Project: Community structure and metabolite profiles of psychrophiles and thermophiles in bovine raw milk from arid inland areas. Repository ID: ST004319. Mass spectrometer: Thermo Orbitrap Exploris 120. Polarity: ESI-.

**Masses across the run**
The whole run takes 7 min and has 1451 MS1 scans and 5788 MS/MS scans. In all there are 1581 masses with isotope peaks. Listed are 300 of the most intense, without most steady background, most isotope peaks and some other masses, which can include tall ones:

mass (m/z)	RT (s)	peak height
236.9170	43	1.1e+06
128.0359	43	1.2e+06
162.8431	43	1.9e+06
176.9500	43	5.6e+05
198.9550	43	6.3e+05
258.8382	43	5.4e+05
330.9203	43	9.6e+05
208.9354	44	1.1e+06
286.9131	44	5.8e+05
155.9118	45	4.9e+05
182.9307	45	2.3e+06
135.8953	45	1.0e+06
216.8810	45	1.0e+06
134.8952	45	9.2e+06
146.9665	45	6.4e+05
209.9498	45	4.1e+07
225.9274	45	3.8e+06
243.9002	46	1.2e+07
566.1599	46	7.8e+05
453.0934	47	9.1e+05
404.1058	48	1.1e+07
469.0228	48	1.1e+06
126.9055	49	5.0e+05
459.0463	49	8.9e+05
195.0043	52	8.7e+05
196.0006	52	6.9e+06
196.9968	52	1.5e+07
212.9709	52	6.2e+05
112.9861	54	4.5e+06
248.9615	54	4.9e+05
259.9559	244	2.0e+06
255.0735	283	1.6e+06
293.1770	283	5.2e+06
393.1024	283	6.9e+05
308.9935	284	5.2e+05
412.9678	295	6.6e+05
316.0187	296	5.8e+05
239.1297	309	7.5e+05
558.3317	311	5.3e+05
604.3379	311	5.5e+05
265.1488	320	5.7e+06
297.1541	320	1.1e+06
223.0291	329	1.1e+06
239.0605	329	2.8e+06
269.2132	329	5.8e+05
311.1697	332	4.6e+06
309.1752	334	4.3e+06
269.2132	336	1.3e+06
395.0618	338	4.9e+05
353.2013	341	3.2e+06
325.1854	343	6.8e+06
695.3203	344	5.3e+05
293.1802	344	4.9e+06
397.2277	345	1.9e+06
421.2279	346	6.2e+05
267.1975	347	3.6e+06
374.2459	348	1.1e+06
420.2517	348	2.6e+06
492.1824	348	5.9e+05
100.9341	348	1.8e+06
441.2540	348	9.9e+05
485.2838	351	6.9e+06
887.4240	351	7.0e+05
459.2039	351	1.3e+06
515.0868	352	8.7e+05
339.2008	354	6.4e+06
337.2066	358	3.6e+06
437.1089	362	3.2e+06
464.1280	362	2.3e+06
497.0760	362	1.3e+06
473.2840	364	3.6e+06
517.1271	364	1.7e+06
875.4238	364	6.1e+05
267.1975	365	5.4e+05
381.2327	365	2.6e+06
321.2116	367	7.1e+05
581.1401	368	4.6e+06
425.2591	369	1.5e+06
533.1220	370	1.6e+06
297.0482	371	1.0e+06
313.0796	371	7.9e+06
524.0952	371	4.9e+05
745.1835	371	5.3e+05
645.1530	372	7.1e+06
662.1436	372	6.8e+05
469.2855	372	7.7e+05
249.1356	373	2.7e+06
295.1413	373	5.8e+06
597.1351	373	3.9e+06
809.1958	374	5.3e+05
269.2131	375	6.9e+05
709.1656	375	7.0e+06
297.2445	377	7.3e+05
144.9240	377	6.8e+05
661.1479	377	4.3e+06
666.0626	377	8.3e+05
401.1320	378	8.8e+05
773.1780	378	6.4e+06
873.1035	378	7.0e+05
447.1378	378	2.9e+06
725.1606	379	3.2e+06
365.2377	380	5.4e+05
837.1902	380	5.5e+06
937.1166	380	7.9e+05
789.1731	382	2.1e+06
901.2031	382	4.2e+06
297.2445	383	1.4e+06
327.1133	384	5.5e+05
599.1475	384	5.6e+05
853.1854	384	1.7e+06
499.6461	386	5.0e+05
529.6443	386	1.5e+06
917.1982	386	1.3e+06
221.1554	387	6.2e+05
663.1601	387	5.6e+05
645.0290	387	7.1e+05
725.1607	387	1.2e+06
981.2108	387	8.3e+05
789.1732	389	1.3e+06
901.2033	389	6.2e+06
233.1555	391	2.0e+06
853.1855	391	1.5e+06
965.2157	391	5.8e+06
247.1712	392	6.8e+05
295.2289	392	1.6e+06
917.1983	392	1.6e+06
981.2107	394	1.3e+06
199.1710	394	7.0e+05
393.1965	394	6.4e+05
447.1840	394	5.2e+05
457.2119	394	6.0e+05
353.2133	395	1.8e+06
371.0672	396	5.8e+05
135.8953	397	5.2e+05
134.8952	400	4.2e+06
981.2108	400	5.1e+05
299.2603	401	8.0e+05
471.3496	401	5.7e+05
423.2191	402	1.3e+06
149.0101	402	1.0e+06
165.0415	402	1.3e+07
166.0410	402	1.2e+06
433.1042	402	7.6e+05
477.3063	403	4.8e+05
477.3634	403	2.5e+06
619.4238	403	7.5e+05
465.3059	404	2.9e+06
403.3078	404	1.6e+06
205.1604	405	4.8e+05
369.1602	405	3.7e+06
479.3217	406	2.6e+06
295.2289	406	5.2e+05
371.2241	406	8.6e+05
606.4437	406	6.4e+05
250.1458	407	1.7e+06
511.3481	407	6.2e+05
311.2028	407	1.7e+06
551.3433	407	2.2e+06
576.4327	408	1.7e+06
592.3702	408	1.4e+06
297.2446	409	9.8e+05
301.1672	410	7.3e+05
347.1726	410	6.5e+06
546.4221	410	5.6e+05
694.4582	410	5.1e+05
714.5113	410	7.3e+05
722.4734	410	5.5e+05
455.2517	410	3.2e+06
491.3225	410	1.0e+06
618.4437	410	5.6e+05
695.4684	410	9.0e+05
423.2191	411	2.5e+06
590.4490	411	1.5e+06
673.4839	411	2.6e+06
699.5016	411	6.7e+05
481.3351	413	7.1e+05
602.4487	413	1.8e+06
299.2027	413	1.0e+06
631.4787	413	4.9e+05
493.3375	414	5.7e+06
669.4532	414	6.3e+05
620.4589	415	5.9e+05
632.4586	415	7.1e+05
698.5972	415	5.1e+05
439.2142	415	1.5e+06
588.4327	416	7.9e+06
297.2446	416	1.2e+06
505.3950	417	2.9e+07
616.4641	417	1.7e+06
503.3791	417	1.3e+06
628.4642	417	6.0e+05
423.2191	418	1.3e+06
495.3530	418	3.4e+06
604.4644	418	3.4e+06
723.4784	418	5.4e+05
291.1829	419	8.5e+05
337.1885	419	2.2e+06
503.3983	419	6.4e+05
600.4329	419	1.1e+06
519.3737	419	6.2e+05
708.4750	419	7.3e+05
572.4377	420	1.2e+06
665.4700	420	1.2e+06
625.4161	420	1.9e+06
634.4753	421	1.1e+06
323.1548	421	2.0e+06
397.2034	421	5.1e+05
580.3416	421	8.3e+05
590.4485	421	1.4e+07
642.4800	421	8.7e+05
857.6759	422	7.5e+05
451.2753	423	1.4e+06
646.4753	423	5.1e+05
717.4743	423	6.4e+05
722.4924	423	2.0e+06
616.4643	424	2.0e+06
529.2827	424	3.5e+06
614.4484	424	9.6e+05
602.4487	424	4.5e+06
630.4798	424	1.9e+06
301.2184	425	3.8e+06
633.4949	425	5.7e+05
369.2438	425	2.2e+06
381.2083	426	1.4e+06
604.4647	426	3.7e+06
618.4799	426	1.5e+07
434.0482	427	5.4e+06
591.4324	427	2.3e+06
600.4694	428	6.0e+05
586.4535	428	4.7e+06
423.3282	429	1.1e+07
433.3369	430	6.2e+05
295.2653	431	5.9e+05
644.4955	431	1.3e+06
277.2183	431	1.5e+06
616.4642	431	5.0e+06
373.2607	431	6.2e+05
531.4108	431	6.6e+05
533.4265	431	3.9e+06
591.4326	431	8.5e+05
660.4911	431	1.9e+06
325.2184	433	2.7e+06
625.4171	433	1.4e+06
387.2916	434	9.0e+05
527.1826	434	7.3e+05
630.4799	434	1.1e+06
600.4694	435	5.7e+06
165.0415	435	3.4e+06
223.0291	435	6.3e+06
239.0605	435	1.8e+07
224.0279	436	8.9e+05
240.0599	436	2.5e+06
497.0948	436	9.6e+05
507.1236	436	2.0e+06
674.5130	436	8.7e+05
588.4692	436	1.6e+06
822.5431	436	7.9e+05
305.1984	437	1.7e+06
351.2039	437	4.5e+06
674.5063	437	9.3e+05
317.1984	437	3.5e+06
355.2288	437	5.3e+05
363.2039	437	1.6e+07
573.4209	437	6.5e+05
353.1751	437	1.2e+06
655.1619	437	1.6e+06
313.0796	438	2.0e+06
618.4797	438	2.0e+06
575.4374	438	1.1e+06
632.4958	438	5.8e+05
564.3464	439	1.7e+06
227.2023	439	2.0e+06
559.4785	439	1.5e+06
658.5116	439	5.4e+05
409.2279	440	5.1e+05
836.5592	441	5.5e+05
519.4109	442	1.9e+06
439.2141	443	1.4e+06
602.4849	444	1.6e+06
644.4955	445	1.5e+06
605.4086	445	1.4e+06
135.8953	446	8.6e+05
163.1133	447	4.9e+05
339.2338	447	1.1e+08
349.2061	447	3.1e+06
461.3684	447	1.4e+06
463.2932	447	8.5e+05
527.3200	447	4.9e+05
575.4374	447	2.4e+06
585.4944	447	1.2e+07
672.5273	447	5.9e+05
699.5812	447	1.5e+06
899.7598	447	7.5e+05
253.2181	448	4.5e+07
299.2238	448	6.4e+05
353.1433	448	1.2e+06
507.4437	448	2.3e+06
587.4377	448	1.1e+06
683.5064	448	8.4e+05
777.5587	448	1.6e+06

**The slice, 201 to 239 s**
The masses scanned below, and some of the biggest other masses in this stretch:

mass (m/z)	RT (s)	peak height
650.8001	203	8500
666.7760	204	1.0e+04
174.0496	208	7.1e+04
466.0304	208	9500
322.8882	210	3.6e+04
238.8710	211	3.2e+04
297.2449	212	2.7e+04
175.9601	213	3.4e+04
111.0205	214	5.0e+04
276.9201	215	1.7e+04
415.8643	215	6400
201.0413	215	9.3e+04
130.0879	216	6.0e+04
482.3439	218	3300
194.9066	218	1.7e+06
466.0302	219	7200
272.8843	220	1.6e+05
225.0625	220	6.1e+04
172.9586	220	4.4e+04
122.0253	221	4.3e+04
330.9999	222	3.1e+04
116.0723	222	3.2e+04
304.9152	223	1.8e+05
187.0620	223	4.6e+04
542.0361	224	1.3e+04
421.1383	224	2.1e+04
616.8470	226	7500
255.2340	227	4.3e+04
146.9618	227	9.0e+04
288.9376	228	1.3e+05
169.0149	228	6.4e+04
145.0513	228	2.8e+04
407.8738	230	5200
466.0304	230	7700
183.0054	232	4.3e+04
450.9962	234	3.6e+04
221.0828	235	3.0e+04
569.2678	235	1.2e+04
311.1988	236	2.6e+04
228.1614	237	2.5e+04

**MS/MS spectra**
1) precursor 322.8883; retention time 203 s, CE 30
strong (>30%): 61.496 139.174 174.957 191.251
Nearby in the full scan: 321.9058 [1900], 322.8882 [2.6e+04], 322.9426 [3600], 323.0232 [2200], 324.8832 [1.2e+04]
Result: Likely inorganic or metal-containing ion. This scan alone may not settle the call. Estimated probability 0.78.

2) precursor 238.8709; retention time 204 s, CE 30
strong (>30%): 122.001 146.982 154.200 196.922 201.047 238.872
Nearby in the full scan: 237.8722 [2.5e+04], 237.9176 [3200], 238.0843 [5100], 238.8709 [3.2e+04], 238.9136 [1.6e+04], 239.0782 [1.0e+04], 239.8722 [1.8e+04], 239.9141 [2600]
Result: Likely inorganic or metal-containing ion. This scan alone may not settle the call. Estimated probability 0.78. The spectrum may be mixed.

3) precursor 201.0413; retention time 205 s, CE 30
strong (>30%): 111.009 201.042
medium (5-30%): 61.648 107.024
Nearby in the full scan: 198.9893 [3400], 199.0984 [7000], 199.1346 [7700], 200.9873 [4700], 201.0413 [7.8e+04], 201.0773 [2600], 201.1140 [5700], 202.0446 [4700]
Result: Composition C8H9O6-; not identified further. This scan alone may not settle the call.

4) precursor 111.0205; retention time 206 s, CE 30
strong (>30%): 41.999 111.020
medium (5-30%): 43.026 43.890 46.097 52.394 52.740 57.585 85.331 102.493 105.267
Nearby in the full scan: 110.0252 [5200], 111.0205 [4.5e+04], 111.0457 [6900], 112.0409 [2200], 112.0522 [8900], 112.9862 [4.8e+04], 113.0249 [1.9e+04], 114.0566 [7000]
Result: Composition C4H3N2O2-; not identified further.

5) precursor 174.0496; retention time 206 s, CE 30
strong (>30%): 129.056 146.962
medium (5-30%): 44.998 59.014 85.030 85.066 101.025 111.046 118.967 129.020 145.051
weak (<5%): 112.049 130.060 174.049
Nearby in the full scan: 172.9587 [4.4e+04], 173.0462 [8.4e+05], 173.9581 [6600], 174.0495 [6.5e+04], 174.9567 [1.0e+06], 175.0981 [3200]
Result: C7H9O5-; most likely C7H10O5 as [M-H]-. No structure assigned. The selected precursor is its M+1 isotope peak. Estimated probability 0.90.

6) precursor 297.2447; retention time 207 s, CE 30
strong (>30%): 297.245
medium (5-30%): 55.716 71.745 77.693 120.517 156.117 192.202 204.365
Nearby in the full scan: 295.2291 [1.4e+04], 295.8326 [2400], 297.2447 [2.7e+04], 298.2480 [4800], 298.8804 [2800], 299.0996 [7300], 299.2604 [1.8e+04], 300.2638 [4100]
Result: Ion formula probably C18H33O3-. This scan alone may not settle the call. Some main peaks are unassigned, so the spectrum may be mixed.

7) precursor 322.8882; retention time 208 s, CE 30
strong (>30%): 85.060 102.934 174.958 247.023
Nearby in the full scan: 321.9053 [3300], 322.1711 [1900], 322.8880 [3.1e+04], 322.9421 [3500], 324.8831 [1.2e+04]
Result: Likely inorganic or metal-containing ion. This scan alone may not settle the call. Estimated probability 0.78.

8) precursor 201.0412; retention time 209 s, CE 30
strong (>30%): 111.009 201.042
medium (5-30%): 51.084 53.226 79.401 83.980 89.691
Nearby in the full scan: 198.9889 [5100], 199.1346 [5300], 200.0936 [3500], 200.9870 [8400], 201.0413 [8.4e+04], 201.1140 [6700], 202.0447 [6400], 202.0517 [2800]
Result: C8H9O6-; most likely C8H10O6 as [M-H]-. No structure assigned.

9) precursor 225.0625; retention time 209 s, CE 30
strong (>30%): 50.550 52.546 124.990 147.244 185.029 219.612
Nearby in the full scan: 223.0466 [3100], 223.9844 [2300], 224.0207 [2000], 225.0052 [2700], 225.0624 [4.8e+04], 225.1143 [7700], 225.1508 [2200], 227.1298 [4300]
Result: Composition C7H13O8-; not identified further. This scan alone may not settle the call. Some main peaks are unassigned, so the spectrum may be mixed.

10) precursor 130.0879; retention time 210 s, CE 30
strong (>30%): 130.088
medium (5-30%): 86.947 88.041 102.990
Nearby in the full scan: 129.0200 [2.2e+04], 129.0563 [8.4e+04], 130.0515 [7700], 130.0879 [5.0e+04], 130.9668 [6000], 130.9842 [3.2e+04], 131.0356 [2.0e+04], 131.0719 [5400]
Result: Neutral losses: C3H6 to 88.041. C6H12NO2-; most likely C6H13NO2 as [M-H]-. No structure assigned.

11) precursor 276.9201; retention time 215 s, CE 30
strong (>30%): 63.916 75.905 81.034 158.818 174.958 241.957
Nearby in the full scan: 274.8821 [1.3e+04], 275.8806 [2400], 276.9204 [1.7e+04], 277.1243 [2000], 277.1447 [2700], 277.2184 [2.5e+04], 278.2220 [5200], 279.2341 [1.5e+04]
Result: Likely inorganic or metal-containing ion. Estimated probability 0.65. The spectrum may be mixed.

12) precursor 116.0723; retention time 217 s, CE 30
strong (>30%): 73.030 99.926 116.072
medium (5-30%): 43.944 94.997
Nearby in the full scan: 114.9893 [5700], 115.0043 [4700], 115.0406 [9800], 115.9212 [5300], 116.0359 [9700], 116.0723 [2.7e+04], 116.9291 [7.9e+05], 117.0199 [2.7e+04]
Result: C5H10NO2-; most likely C5H11NO2 as [M-H]-. No structure assigned.

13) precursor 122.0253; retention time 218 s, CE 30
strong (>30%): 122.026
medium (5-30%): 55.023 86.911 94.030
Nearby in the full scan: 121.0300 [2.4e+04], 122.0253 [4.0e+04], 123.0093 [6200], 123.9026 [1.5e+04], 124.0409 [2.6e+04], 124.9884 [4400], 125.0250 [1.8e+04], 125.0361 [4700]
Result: Neutral losses: CO to 94.030. C6H4NO2-; most likely C6H5NO2 as [M-H]-. No structure assigned.

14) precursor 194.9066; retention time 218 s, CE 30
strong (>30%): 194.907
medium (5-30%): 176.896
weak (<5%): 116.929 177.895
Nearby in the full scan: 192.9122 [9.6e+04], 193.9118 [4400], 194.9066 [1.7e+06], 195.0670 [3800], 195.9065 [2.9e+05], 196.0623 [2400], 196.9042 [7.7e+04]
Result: Likely inorganic or metal-containing ion. Estimated probability 0.80.

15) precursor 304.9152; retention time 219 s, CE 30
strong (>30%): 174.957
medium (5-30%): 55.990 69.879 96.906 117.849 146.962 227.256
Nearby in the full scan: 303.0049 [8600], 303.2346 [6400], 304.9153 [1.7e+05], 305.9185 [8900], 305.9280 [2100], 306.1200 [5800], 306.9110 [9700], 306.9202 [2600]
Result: Likely inorganic or metal-containing ion. Estimated probability 0.65.

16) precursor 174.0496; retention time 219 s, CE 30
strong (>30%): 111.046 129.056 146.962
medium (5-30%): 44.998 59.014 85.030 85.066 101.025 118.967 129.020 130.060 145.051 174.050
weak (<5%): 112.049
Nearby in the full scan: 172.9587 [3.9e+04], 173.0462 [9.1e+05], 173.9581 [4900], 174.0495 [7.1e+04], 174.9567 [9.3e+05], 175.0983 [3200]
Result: C7H9O5-; most likely C7H10O5 as [M-H]-. No structure assigned. The selected precursor is its M+1 isotope peak. Estimated probability 0.88.

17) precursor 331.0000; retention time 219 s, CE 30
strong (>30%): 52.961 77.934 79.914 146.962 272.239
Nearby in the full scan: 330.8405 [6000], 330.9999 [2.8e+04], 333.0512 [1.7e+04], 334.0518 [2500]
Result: Likely inorganic or metal-containing ion. Estimated probability 0.65.

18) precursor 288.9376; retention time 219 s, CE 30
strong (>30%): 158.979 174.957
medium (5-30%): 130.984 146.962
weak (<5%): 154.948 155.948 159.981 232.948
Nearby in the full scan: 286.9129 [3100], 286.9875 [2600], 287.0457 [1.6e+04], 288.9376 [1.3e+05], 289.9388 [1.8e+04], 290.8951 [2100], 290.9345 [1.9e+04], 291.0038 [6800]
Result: Likely inorganic or metal-containing ion. Estimated probability 0.80.

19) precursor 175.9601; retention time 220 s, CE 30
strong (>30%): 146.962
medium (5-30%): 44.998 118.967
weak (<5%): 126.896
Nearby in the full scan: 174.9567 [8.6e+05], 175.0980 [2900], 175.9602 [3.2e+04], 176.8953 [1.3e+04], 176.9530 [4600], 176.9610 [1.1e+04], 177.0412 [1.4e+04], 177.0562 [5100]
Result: Likely inorganic or metal-containing ion. Estimated probability 0.80.

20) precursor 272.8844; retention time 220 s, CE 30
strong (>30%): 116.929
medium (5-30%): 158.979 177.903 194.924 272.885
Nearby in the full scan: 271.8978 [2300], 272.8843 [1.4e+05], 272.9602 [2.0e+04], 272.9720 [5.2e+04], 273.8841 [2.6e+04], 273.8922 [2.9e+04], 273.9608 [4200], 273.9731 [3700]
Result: Likely inorganic or metal-containing ion. Estimated probability 0.80.

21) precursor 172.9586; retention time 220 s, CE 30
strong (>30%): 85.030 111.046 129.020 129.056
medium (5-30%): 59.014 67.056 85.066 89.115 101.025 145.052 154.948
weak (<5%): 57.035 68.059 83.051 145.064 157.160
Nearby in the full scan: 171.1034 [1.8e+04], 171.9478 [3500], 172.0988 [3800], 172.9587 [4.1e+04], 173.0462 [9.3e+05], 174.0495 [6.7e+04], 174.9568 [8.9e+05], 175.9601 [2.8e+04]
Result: No formula scored well. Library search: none. The spectrum may be mixed.

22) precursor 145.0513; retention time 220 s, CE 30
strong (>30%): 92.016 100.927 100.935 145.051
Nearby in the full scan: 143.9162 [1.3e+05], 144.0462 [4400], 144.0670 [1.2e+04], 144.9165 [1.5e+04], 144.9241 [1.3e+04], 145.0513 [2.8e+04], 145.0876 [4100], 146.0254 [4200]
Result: Ion formula probably C6H9O4-. Some main peaks are unassigned, so the spectrum may be mixed. The spectrum may be mixed.

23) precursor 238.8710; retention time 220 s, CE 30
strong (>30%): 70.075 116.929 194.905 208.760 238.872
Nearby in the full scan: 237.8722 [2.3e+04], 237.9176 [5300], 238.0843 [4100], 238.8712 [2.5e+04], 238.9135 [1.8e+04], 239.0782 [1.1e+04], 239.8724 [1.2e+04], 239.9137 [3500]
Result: Likely inorganic or metal-containing ion. Estimated probability 0.65. The spectrum may be mixed.

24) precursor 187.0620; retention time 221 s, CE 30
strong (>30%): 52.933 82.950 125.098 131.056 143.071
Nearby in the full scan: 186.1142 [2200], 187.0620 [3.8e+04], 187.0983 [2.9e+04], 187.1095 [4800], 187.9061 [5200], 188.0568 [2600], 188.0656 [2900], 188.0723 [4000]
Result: Composition C8H11O5-; not identified further. This scan alone may not settle the call. Some main peaks are unassigned, so the spectrum may be mixed.

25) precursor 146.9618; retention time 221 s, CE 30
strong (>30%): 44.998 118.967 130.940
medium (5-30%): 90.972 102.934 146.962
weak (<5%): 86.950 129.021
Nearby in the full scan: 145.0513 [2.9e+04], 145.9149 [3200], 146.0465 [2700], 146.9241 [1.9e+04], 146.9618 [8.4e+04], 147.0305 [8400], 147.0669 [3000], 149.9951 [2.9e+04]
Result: Likely inorganic or metal-containing ion. This scan alone may not settle the call. Estimated probability 0.76.

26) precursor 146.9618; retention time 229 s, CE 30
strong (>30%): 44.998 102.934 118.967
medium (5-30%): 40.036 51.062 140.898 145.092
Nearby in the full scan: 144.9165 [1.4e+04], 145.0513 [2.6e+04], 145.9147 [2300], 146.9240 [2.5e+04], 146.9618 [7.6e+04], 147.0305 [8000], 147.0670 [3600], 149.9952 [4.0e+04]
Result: Likely inorganic or metal-containing ion. This scan alone may not settle the call. Estimated probability 0.73.

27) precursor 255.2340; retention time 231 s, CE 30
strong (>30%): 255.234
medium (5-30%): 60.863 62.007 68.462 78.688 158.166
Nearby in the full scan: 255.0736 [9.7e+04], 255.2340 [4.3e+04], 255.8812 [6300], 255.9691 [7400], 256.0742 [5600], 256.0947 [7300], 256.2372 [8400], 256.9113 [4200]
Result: Ion formula probably C16H31O2-. This scan alone may not settle the call. The spectrum may be mixed.

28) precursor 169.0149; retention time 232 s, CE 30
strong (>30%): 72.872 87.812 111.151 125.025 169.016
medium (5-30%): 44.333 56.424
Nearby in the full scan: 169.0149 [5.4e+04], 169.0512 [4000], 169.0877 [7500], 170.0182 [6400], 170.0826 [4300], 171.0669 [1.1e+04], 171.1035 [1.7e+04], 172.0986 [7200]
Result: Neutral losses: CO2 to 125.025. Composition C7H5O5-; not identified further.

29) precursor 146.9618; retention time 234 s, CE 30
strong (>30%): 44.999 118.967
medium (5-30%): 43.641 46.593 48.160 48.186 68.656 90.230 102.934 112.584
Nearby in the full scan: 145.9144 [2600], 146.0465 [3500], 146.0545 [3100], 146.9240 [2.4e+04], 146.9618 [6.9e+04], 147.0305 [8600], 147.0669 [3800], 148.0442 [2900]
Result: Likely inorganic or metal-containing ion. This scan alone may not settle the call. Estimated probability 0.77.

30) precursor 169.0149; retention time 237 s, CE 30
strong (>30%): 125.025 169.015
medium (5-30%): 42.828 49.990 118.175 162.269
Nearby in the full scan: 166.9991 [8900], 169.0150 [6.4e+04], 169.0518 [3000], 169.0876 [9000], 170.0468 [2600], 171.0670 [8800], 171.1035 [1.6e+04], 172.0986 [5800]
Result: Neutral losses: CO2 to 125.025. Composition C7H5O5-; not identified further. This scan alone may not settle the call.

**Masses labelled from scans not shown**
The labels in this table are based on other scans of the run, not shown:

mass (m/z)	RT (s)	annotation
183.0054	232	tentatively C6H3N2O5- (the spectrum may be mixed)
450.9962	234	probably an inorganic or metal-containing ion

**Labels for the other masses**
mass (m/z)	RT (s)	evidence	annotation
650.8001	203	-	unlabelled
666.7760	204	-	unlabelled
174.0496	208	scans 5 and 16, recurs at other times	perhaps an isotope peak of C7H9O5- (perhaps background, or a peak's tail)
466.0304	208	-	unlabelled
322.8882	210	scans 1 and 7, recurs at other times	probably an inorganic or metal-containing ion (perhaps background, or a peak's tail)
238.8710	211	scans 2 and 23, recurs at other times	probably an inorganic or metal-containing ion (perhaps background, or a peak's tail)
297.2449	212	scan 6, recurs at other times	tentatively C18H33O3- (the spectrum may be mixed) (perhaps background, or a peak's tail)
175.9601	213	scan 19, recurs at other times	probably an inorganic or metal-containing ion (perhaps background, or a peak's tail)
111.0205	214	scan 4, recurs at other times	probably C4H3N2O2- (perhaps background, or a peak's tail)
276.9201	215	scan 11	probably an inorganic or metal-containing ion
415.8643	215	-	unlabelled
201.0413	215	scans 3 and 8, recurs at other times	probably C8H10O6 [M-H]- (perhaps background, or a peak's tail)
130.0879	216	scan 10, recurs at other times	probably C6H13NO2 [M-H]- (perhaps background, or a peak's tail)
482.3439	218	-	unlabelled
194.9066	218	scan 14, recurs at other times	probably an inorganic or metal-containing ion (perhaps background, or a peak's tail)
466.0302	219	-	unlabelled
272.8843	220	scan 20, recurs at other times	probably an inorganic or metal-containing ion (perhaps background, or a peak's tail)
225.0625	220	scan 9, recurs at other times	probably C7H13O8- (the spectrum may be mixed) (perhaps background, or a peak's tail)
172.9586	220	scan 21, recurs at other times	unlabelled (perhaps background, or a peak's tail)
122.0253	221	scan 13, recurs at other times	probably C6H5NO2 [M-H]- (perhaps background, or a peak's tail)
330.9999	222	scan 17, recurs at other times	probably an inorganic or metal-containing ion (perhaps background, or a peak's tail)
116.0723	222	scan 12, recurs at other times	probably C5H11NO2 [M-H]- (perhaps background, or a peak's tail)
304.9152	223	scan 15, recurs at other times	probably an inorganic or metal-containing ion (perhaps background, or a peak's tail)
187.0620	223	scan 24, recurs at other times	probably C8H11O5- (the spectrum may be mixed) (perhaps background, or a peak's tail)
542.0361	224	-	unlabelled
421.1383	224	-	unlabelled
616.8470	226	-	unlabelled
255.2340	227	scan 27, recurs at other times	tentatively C16H31O2- (the spectrum may be mixed) (perhaps background, or a peak's tail)
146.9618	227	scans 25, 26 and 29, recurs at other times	probably an inorganic or metal-containing ion (perhaps background, or a peak's tail)
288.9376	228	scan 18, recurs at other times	probably an inorganic or metal-containing ion (perhaps background, or a peak's tail)
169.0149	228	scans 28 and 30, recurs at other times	probably C7H5O5- (perhaps background, or a peak's tail)
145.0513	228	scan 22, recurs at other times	tentatively C6H9O4- (the spectrum may be mixed) (perhaps background, or a peak's tail)
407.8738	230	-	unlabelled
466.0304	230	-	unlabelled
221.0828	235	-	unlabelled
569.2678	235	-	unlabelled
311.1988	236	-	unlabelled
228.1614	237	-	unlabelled